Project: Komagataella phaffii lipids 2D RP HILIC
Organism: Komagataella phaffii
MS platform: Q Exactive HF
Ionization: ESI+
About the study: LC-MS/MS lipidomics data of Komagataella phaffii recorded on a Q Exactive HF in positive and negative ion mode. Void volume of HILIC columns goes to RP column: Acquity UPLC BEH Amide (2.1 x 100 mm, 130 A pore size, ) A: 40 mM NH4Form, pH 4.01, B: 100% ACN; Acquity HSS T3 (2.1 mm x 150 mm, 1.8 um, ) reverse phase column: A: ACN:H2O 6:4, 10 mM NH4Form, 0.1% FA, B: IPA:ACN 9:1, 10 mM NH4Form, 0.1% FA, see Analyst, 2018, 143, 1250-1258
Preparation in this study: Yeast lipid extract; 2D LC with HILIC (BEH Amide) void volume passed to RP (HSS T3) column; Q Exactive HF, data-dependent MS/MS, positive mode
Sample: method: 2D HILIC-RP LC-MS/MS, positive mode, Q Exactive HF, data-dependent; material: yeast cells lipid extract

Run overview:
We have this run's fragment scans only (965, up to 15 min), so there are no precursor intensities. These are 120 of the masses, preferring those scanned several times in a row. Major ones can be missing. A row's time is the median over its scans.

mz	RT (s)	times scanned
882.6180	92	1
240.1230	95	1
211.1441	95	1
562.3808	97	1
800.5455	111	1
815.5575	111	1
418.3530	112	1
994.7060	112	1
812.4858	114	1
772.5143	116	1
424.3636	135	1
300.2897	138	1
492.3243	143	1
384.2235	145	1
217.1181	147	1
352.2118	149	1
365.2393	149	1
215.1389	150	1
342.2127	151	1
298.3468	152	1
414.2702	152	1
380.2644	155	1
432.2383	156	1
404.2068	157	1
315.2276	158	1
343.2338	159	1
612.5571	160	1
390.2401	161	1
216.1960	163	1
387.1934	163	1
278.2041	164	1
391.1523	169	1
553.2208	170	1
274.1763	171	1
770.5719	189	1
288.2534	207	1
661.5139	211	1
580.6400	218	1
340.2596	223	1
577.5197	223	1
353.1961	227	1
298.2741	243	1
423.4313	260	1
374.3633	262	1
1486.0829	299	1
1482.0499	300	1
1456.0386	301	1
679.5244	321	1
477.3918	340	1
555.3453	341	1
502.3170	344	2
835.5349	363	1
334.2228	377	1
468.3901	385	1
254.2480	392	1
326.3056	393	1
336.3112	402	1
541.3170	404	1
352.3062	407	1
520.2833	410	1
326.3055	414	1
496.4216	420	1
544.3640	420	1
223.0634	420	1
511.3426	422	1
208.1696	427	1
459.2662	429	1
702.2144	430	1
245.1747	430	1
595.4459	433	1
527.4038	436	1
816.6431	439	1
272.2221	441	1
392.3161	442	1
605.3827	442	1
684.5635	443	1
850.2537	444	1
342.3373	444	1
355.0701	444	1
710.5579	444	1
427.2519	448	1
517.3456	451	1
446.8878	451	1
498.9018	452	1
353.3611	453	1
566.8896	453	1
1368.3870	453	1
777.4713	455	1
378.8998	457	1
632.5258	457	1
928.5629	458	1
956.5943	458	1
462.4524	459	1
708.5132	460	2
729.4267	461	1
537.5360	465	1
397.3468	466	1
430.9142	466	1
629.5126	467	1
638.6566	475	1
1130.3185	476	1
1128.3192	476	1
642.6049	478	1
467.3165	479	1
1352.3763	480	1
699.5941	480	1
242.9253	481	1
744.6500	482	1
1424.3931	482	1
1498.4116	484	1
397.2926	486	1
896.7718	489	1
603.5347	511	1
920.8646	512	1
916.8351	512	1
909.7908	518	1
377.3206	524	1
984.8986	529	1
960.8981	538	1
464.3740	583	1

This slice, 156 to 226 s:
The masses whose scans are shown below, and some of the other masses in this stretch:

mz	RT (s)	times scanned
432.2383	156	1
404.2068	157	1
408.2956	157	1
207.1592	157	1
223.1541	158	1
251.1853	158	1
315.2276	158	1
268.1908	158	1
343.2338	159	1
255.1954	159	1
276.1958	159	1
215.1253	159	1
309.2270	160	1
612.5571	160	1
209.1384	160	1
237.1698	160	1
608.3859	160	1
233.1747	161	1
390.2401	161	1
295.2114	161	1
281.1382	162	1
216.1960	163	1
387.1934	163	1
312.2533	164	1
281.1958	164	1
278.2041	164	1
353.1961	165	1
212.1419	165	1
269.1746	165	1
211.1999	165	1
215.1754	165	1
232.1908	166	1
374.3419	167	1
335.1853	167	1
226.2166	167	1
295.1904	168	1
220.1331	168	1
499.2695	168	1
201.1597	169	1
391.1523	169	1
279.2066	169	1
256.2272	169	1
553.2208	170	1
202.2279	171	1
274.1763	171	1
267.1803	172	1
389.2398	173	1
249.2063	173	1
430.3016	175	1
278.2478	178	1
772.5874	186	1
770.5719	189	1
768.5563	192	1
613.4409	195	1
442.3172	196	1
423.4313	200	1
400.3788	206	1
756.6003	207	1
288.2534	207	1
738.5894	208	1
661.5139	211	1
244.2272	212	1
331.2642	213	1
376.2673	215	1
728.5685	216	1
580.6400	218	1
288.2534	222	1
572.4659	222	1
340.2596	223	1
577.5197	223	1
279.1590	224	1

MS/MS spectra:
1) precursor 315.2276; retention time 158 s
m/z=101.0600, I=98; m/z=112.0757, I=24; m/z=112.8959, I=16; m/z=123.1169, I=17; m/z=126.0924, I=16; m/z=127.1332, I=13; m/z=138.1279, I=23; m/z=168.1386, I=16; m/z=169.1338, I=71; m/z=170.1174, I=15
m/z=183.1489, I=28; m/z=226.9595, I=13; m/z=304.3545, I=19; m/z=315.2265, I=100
Fragments with one fitting formula: 169.1338 C9H17N2O+, 168.1386 C10H18NO+, 138.1279 C9H16N+, 123.1169 C9H15+, 112.0757 C6H10NO+, 101.0600 C5H9O2+. Candidate ion formulas, none certain: C16H31N2O4+ 0.39. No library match.

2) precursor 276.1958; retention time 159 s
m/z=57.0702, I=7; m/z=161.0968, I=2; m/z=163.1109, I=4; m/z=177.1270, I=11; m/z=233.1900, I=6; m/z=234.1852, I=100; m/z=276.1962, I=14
The ion is C17H26NO2+. Confidence 0.99.
Assigned peaks:
  57.0702: C4H9+
  177.1270: C12H17O+ (loss of C5H9NO)
  233.1900: C16H25O+ (loss of HNCO)
  234.1852: C15H24NO+ (loss of C2H2O)
  276.1962: C17H26NO2+ (precursor)

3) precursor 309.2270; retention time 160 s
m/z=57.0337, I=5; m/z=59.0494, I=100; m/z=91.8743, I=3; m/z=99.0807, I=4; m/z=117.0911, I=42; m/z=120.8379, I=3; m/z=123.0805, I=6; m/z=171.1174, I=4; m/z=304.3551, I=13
Ion C15H33O6+, likely [M+H]+ of C15H32O6; structure open. Confidence 0.97.
Assigned peaks:
  57.0337: C3H5O+
  59.0494: C3H7O+
  117.0911: C6H13O2+
  123.0805: C8H11O+
Structure candidates for C15H32O6 [M+H]+, most likely first:
  PPG (5), CC(O)COC(C)COC(C)COC(C)COC(C)CO: 28%
  CC(O)COCC(C)OC(C)COCC(C)OC(C)CO: 8%
  CC(O)COC(C)COCC(C)OCC(C)OCC(C)O: 4%
  OCCCOCCCOCCCOCCCOCCCO: 3%
  other: 57%

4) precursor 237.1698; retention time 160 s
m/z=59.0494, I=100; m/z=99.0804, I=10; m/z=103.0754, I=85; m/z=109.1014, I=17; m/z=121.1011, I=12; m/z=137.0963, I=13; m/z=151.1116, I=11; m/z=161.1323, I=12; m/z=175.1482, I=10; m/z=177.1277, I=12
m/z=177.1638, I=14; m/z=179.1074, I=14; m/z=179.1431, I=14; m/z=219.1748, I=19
Ion C11H25O5+, likely [M+H]+ of C11H24O5; structure open. Confidence 1.00. Class: Organooxygen compounds.
Assigned peaks:
  59.0494: C3H7O+
  99.0804: C6H11O+
  103.0754: C5H11O2+
  109.1014: C8H13+
  121.1011: C9H13+
  137.0963: C9H13O+
  151.1116: C10H15O+

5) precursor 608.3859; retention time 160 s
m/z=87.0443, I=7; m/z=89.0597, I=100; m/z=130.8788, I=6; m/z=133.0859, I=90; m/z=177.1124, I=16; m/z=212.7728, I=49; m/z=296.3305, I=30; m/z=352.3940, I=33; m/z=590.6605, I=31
The ion is C26H58NO14+. Confidence 0.98. Class: Organooxygen compounds.
Assigned peaks:
  87.0443: C4H7O2+
  89.0597: C4H9O2+
  133.0859: C6H13O3+
  177.1124: C8H17O4+
  296.3305: C20H42N+

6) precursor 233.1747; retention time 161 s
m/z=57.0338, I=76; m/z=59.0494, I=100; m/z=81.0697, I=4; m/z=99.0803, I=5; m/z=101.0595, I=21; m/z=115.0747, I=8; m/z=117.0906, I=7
The ion is C12H25O4+. Confidence 0.98.
Assigned peaks:
  57.0338: C3H5O+
  59.0494: C3H7O+
  81.0697: C6H9+
  99.0803: C6H11O+
  101.0595: C5H9O2+
  115.0747: C6H11O2+
  117.0906: C6H13O2+
Structure candidates, most likely first:
  C=CCOCC(C)OCC(C)OCC(C)O as [M+H]+: 5%
  Tetrapropylene glycol, CC(O)COC(C)COC(C)COC(C)CO as [M+H-H2O]+: 5%
  other: 90%

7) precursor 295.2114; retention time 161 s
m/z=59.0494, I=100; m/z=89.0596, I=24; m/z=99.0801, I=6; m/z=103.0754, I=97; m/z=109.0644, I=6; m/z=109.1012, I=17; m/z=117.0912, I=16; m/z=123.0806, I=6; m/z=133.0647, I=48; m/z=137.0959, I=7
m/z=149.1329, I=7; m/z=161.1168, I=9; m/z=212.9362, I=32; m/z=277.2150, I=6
Ion C14H31O6+, likely [M+H]+ of C14H30O6; structure open. Confidence 0.96. Class: Organooxygen compounds.
Assigned peaks:
  59.0494: C3H7O+
  89.0596: C4H9O2+
  99.0801: C6H11O+
  103.0754: C5H11O2+
  109.0644: C7H9O+
  109.1012: C8H13+
  117.0912: C6H13O2+
  123.0806: C8H11O+
  133.0647: C9H9O+
  137.0959: C9H13O+
  149.1329: C11H17+
  161.1168: C8H17O3+

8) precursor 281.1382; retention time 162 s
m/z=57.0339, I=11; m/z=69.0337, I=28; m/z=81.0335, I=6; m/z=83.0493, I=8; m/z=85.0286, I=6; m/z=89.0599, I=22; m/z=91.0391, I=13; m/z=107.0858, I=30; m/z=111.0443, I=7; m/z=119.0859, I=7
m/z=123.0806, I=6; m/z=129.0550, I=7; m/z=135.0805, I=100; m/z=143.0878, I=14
The ion is C15H21O5+. Confidence 1.00.
Assigned peaks:
  57.0339: C3H5O+
  69.0337: C4H5O+
  81.0335: C5H5O+
  83.0493: C5H7O+
  85.0286: C4H5O2+
  89.0599: C4H9O2+
  91.0391: C3H7O3+
  107.0858: C8H11+
  111.0443: C6H7O2+
  119.0859: C9H11+
  123.0806: C8H11O+
  129.0550: C6H9O3+
  135.0805: C9H11O+
Structure candidates for C15H22O6 [M+H-H2O]+, most likely first:
  Cc1ccc(C2OC(CO)C(O)C(C(O)CO)O2)cc1C: 27%
  Cc1ccc(C2OCC(O)C(C(O)C(O)CO)O2)cc1C: 9%
  Cc1ccc(C2OCC(O)C(C(O)C(O)CO)O2)c(C)c1: 7%
  other: 57%

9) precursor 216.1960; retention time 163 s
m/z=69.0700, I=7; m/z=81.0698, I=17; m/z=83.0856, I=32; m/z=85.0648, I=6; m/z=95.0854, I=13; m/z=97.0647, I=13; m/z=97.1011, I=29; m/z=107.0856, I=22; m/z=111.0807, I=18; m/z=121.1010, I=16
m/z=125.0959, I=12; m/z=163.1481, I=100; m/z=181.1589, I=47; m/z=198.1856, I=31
The ion is C12H26NO2+. Confidence 1.00.
Assigned peaks:
  69.0700: C5H9+
  81.0698: C6H9+
  83.0856: C6H11+
  85.0648: C5H9O+
  95.0854: C7H11+
  97.0647: C6H9O+
  97.1011: C7H13+
  107.0856: C8H11+
  111.0807: C7H11O+
  121.1010: C9H13+
  163.1481: C12H19+ (loss of 2 H2O + NH3)
  181.1589: C12H21O+ (loss of H2O + NH3)
  198.1856: C12H24NO+ (loss of H2O)

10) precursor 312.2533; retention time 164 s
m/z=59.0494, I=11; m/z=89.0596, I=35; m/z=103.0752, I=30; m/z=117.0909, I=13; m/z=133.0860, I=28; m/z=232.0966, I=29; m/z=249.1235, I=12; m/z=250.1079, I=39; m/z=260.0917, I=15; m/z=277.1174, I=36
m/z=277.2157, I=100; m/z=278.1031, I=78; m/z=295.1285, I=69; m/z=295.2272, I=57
Ion C18H34NO3+, likely [M+NH4]+ of C18H30O3; structure open. Confidence 0.96.
Assigned peaks:
  59.0494: C3H7O+
  103.0752: C5H11O2+
  117.0909: C6H13O2+
  277.2157: C18H29O2+ (loss of H2O + NH3)
  295.2272: C18H31O3+ (loss of NH3)
Structure candidates for C18H30O3 [M+NH4]+, most likely first:
  8-(5-hexylfuran-2-yl)octanoic acid, CCCCCCc1ccc(CCCCCCCC(=O)O)o1: 10%
  CCCc1oc(CCCCCCCCC(=O)O)c(C)c1C: 4%
  5-(5-nonylfuran-2-yl)pentanoic acid, CCCCCCCCCc1ccc(CCCCC(=O)O)o1: 3%
  3,4-Dimethyl-5-pentyl-2-furanheptanoic acid, CCCCCc1oc(CCCCCCC(=O)O)c(C)c1C: 3%
  other: 80%

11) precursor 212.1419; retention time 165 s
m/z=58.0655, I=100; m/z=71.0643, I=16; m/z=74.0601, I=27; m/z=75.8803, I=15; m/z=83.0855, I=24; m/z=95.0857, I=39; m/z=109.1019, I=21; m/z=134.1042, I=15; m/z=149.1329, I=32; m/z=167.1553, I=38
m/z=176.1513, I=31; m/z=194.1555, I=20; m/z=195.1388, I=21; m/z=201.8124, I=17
Fragments with one fitting formula: 149.1329 C11H17+, 109.1019 C8H13+, 95.0857 C7H11+, 83.0855 C6H11+, 58.0655 C3H8N+. Formula: undetermined. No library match.

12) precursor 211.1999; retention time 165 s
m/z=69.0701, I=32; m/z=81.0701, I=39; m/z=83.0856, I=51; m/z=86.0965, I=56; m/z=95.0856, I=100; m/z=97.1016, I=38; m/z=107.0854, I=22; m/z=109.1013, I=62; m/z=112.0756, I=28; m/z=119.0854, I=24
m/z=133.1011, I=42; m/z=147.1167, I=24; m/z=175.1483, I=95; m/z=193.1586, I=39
Formula: undetermined. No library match.

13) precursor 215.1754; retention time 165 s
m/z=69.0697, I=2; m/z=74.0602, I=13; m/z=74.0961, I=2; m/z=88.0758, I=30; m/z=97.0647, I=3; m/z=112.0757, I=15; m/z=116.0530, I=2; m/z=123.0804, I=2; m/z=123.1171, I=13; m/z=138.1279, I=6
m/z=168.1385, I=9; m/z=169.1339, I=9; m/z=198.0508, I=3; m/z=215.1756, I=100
The ion is C11H23N2O2+. Confidence 0.98.
Assigned peaks:
  69.0697: C5H9+
  74.0602: C3H8NO+
  74.0961: C4H12N+
  88.0758: C4H10NO+
  97.0647: C6H9O+
  112.0757: C6H10NO+
  123.0804: C8H11O+
  123.1171: C9H15+ (loss of C2H8N2O2)
  138.1279: C9H16N+ (loss of C2H7NO2)
  168.1385: C10H18NO+ (loss of CH5NO)
  169.1339: C9H17N2O+ (loss of C2H6O)
  215.1756: C11H23N2O2+ (precursor)

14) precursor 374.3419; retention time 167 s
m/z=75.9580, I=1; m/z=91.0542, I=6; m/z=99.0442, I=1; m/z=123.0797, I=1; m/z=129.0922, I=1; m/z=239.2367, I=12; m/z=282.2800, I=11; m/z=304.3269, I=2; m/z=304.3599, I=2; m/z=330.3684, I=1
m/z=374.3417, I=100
The ion is C25H44NO+. Confidence 0.98.
Assigned peaks:
  91.0542: C7H7+
  123.0797: C8H11O+
  239.2367: C16H31O+
  282.2800: C18H36NO+ (loss of C7H8)
  374.3417: C25H44NO+ (precursor)
Structure candidates, most likely first:
  n-benzyloctadecanamide, CCCCCCCCCCCCCCCCCC(=O)NCc1ccccc1 as [M+H]+: 8%
  4-benzyl-4-tetradecylmorpholin-4-ium, CCCCCCCCCCCCCC[N+]1(Cc2ccccc2)CCOCC1 as [M]+: 4%
  other: 88%

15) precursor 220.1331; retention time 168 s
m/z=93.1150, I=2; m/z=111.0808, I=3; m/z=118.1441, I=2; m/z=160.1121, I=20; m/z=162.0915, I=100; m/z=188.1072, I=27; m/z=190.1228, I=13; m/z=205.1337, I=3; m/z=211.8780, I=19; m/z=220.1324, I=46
The ion is C13H18NO2+. Confidence 0.93.
Assigned peaks:
  160.1121: C11H14N+ (loss of C2H4O2)
  162.0915: C10H12NO+ (loss of C3H6O)
  188.1072: C12H14NO+ (loss of CH4O)
  190.1228: C12H16NO+ (loss of CH2O)
  220.1324: C13H18NO2+ (precursor)

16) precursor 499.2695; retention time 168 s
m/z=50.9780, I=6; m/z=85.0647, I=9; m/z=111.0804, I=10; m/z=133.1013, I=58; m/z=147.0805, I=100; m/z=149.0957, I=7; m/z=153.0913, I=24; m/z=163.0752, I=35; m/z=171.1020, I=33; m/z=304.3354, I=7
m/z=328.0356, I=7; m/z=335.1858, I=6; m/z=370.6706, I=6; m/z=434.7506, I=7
Ion C29H39O7+, likely [M+H]+ of C29H38O7; structure open. Confidence 0.74.
Assigned peaks:
  85.0647: C5H9O+
  111.0804: C7H11O+
  133.1013: C10H13+
  147.0805: C10H11O+
  149.0957: C10H13O+
  153.0913: C9H13O2+
  163.0752: C10H11O2+
  171.1020: C9H15O3+
  335.1858: C19H27O5+

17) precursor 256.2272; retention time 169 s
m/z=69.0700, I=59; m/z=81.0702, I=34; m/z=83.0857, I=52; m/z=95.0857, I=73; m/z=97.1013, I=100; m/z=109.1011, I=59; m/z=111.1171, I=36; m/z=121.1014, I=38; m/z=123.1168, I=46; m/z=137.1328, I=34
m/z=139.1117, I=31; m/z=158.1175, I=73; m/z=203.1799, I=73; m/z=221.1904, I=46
The ion is C15H30NO2+. Confidence 0.99.
Assigned peaks:
  69.0700: C5H9+
  81.0702: C6H9+
  83.0857: C6H11+
  95.0857: C7H11+
  97.1013: C7H13+
  109.1011: C8H13+
  111.1171: C8H15+
  121.1014: C9H13+
  123.1168: C9H15+
  137.1328: C10H17+
  139.1117: C9H15O+
  158.1175: C8H16NO2+ (loss of C7H14)
  203.1799: C15H23+ (loss of 2 H2O + NH3)
  221.1904: C15H25O+ (loss of H2O + NH3)

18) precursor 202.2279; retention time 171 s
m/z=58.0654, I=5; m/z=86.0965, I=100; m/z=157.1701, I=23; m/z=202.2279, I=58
The ion is C11H28N3+. Confidence 1.00. Class: Organonitrogen compounds.
Assigned peaks:
  58.0654: C3H8N+
  86.0965: C5H12N+
  157.1701: C9H21N2+ (loss of C2H7N)
  202.2279: C11H28N3+ (precursor)
Structure candidates for C11H27N3 [M+H]+, most likely first:
  2,6,10-Trimethyl-2,6,10-triazaundecane, CN(C)CCCN(C)CCCN(C)C: 37%
  other: 63%

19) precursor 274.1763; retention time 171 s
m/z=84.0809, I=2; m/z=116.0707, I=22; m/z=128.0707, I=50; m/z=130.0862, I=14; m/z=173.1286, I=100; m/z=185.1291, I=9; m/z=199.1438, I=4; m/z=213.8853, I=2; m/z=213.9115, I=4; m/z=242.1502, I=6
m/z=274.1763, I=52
Ion formula probably C12H24N3O4+. Confidence 0.80.
Assigned peaks:
  116.0707: C5H10NO2+
  128.0707: C6H10NO2+
  130.0862: C6H12NO2+
  173.1286: C8H17N2O2+
  185.1291: C9H17N2O2+ (loss of C3H7NO2)
  199.1438: C10H19N2O2+ (loss of C2H5NO2)
  242.1502: C11H20N3O3+ (loss of CH4O)
  274.1763: C12H24N3O4+ (precursor)

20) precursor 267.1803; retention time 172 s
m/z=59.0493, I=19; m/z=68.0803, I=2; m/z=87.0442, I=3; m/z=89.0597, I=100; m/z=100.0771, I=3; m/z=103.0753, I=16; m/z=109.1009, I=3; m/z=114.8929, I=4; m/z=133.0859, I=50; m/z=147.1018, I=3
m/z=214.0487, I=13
Ion C12H27O6+, likely [M+H]+ of C12H26O6; structure open. Confidence 0.97. Class: Organooxygen compounds.
Assigned peaks:
  59.0493: C3H7O+
  89.0597: C4H9O2+
  103.0753: C5H11O2+
  133.0859: C6H13O3+
Structure candidates for C12H26O6 [M+H]+, most likely first:
  CC(O)COCCOCCOCCOCC(C)O: 8%
  CC(CO)OCCOCCOCCOC(C)CO: 5%
  OCCCOCCOCCOCCOCCCO: 5%
  CC(CO)OCC(C)OCCOCCOCCO (in silico): 4%
  CC(O)COC(C)COCCOCCOCCO (in silico): 3%
  other: 75%

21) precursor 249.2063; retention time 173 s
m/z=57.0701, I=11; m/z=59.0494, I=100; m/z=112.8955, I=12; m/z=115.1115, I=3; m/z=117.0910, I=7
Ion C13H29O4+, likely [M+H]+ of C13H28O4; structure open. Confidence 0.98. Class: Organooxygen compounds.
Assigned peaks:
  57.0701: C4H9+
  59.0494: C3H7O+
  117.0910: C6H13O2+
Structure candidates for C13H28O4 [M+H]+, most likely first:
  Tri(propylene glycol) butyl ether, CCCCOCC(C)OCC(C)OCC(C)O: 11%
  2-[2-(2-butoxypropoxy)propoxy]propan-1-ol, CCCCOC(C)COC(C)COC(C)CO: 4%
  3-[3-(3-butoxypropoxy)propoxy]propan-1-ol, CCCCOCCCOCCCOCCCO: 3%
  other: 82%

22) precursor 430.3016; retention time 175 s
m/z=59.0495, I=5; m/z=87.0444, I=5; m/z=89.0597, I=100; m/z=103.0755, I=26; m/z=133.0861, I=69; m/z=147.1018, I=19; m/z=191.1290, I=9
Ion C19H44NO9+, likely [M+NH4]+ of C19H40O9; structure open. Confidence 0.99. Class: Organooxygen compounds.
Assigned peaks:
  59.0495: C3H7O+
  87.0444: C4H7O2+
  89.0597: C4H9O2+
  103.0755: C5H11O2+
  133.0861: C6H13O3+
  147.1018: C7H15O3+

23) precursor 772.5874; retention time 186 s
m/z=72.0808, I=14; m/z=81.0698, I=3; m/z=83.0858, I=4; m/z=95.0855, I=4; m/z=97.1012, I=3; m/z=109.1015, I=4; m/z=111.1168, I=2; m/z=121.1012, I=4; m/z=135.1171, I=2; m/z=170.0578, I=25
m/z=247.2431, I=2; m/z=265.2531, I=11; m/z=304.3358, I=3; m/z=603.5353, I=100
Ion C43H83NO8P+, likely [M+H]+ of C43H82NO8P; structure open. Confidence 0.96. Class: Glycerophospholipids.
Assigned peaks:
  72.0808: C4H10N+
  109.1015: C8H13+
  170.0578: C4H13NO4P+
  265.2531: C18H33O+
  603.5353: C39H71O4+
Structure candidates for C43H82NO8P [M+H]+, most likely first:
  CCCCCCCCC=CCCCCCCCC(=O)OCC(COP(=O)(O)OCCN(C)C)OC(=O)CCCCCCCC=CCCCCCCCC: 12%
  other: 88%

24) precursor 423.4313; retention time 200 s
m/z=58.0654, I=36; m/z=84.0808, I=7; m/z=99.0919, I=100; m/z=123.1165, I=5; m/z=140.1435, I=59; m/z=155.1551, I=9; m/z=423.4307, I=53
Ion C27H55N2O+, likely [M+H]+ of C27H54N2O; structure open. Confidence 0.93.
Assigned peaks:
  58.0654: C3H8N+
  84.0808: C5H10N+
  99.0919: C5H11N2+
  123.1165: C9H15+
  140.1435: C9H18N+
  155.1551: C9H19N2+
  423.4307: C27H55N2O+ (precursor)
Structure candidates for C27H54N2O [M+H]+, most likely first:
  N-(2,2,6,6-tetramethylpiperidin-4-yl)octadecanamide, CCCCCCCCCCCCCCCCCC(=O)NC1CC(C)(C)NC(C)(C)C1: 39%
  other: 61%

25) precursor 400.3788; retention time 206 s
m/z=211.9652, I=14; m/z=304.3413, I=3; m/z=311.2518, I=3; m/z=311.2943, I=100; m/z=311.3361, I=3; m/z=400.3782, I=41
The ion is C24H50NO3+. Confidence 0.92.
Assigned peaks:
  311.2943: C20H39O2+ (loss of C4H11NO)
  400.3782: C24H50NO3+ (precursor)

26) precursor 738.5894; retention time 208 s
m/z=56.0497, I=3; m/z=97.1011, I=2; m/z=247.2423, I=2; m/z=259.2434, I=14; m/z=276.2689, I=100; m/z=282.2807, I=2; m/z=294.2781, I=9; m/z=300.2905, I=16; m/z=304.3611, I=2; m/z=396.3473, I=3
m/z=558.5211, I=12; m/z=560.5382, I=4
Ion C43H80NO8+, likely [M+H]+ of C43H79NO8; structure open. Confidence 0.97. Class: Sphingolipids.
Assigned peaks:
  259.2434: C19H31+
  276.2689: C19H34N+
  294.2781: C19H36NO+
  300.2905: C18H38NO2+

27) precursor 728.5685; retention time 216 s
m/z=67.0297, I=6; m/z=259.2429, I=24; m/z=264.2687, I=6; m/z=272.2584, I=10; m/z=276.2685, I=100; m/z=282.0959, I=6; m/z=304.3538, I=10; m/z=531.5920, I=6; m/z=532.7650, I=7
Lipid HexCer 35:2;O3 (C41H77NO9, [M+H]+); chains and positions are not fixed. Confidence 0.96.
Assigned peaks:
  259.2429: C19H31+
  264.2687: C18H34N+
  272.2584: C16H34NO2+
  276.2685: C19H34N+

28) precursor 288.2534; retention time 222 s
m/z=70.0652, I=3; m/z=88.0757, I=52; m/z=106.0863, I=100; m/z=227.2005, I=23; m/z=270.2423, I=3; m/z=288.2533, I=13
[M+H]+ of Lauryl diethanolamide (C16H33NO3); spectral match. CCCCCCCCCCCC(=O)N(CCO)CCO The spectrum does not place double bonds or branches.
Assigned peaks:
  70.0652: C4H8N+
  88.0757: C4H10NO+
  106.0863: C4H12NO2+
  227.2005: C14H27O2+ (loss of C2H7NO)
  270.2423: C16H32NO2+ (loss of H2O)
  288.2533: C16H34NO3+ (precursor)

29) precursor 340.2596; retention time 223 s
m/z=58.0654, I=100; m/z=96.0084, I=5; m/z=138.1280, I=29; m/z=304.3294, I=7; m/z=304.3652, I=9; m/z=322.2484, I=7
Ion C18H34N3O3+, likely [M+H]+ of C18H33N3O3; structure open. Confidence 0.82.
Assigned peaks:
  58.0654: C3H8N+
  96.0084: C4H2NO2+
  138.1280: C9H16N+
  322.2484: C18H32N3O2+ (loss of H2O)

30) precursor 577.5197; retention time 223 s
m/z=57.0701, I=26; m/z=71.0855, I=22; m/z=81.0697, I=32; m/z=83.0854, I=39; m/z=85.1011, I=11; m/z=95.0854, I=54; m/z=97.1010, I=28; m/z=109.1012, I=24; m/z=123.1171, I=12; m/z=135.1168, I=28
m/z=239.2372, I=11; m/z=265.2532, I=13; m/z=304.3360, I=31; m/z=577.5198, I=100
The ion is C37H69O4+. Confidence 1.00. Class: Glycerolipids.
Assigned peaks:
  57.0701: C4H9+
  71.0855: C5H11+
  81.0697: C6H9+
  83.0854: C6H11+
  85.1011: C6H13+
  95.0854: C7H11+
  97.1010: C7H13+
  109.1012: C8H13+
  123.1171: C9H15+
  135.1168: C10H15+
  239.2372: C16H31O+
  265.2532: C18H33O+
  577.5198: C37H69O4+ (precursor)

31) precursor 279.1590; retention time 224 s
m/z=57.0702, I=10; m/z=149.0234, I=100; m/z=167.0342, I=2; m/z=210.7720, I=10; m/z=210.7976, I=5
Tentatively Dibutyl phthalate, CCCCOC(=O)c1ccccc1C(=O)OCCCC or a related isomer (C16H22O4, [M+H]+). Confidence 0.54. Class: Benzene and substituted derivatives.
Assigned peaks:
  57.0702: C4H9+
  149.0234: C8H5O3+

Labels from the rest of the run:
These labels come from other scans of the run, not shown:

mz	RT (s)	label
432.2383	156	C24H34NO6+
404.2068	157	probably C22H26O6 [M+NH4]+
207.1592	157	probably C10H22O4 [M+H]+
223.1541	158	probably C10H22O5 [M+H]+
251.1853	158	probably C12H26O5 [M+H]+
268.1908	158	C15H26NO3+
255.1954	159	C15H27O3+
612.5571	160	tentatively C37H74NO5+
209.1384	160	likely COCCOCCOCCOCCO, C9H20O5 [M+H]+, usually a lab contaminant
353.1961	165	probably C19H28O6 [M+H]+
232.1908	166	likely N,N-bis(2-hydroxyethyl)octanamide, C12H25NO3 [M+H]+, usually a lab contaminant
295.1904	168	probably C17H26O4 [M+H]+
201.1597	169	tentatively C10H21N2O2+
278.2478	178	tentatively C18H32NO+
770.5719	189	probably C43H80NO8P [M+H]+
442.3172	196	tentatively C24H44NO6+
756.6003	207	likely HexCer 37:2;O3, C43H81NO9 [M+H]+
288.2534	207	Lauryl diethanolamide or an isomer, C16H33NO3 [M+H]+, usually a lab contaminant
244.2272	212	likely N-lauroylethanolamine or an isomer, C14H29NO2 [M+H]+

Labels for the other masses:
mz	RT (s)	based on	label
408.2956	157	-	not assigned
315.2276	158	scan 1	not assigned
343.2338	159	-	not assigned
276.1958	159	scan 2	C17H26NO2+
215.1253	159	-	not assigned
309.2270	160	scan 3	probably C15H32O6 [M+H]+
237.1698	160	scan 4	probably C11H24O5 [M+H]+
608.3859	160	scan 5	C26H58NO14+
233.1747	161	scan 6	C12H25O4+
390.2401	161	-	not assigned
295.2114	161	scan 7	probably C14H30O6 [M+H]+
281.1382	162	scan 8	C15H21O5+
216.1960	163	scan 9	C12H26NO2+
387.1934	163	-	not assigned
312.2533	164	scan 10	probably C18H30O3 [M+NH4]+
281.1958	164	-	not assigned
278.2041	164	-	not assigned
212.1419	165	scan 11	not assigned
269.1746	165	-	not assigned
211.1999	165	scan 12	not assigned
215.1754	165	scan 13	C11H23N2O2+
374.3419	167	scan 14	C25H44NO+
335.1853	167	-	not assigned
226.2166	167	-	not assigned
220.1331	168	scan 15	C13H18NO2+
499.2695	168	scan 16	probably C29H38O7 [M+H]+
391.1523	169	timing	probably [M+K]+ of the molecule that gives 353.1961 (C19H28O6)
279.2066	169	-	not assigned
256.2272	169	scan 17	C15H30NO2+
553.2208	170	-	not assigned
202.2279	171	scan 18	C11H28N3+
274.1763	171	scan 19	tentatively C12H24N3O4+
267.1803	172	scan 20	probably C12H26O6 [M+H]+
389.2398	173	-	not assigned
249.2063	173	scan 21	probably C13H28O4 [M+H]+
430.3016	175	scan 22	probably C19H40O9 [M+NH4]+
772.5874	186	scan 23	probably C43H82NO8P [M+H]+
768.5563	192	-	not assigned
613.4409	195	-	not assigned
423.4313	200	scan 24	probably C27H54N2O [M+H]+
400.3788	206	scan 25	C24H50NO3+
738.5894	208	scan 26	probably C43H79NO8 [M+H]+
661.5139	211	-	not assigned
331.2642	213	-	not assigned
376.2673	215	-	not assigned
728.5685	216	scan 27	HexCer 35:2;O3, C41H77NO9 [M+H]+
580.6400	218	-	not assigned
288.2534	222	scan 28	putatively Lauryl diethanolamide or an isomer, C16H33NO3 [M+H]+, usually a lab contaminant
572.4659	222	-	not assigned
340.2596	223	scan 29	probably C18H33N3O3 [M+H]+
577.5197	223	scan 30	C37H69O4+
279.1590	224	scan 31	tentatively Dibutyl phthalate or an isomer, C16H22O4 [M+H]+, usually a lab contaminant

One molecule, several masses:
- At 165 s, 2 masses probably come from one molecule, C19H28O6: 353.1961 [M+H]+ and 391.1523 [M+K]+.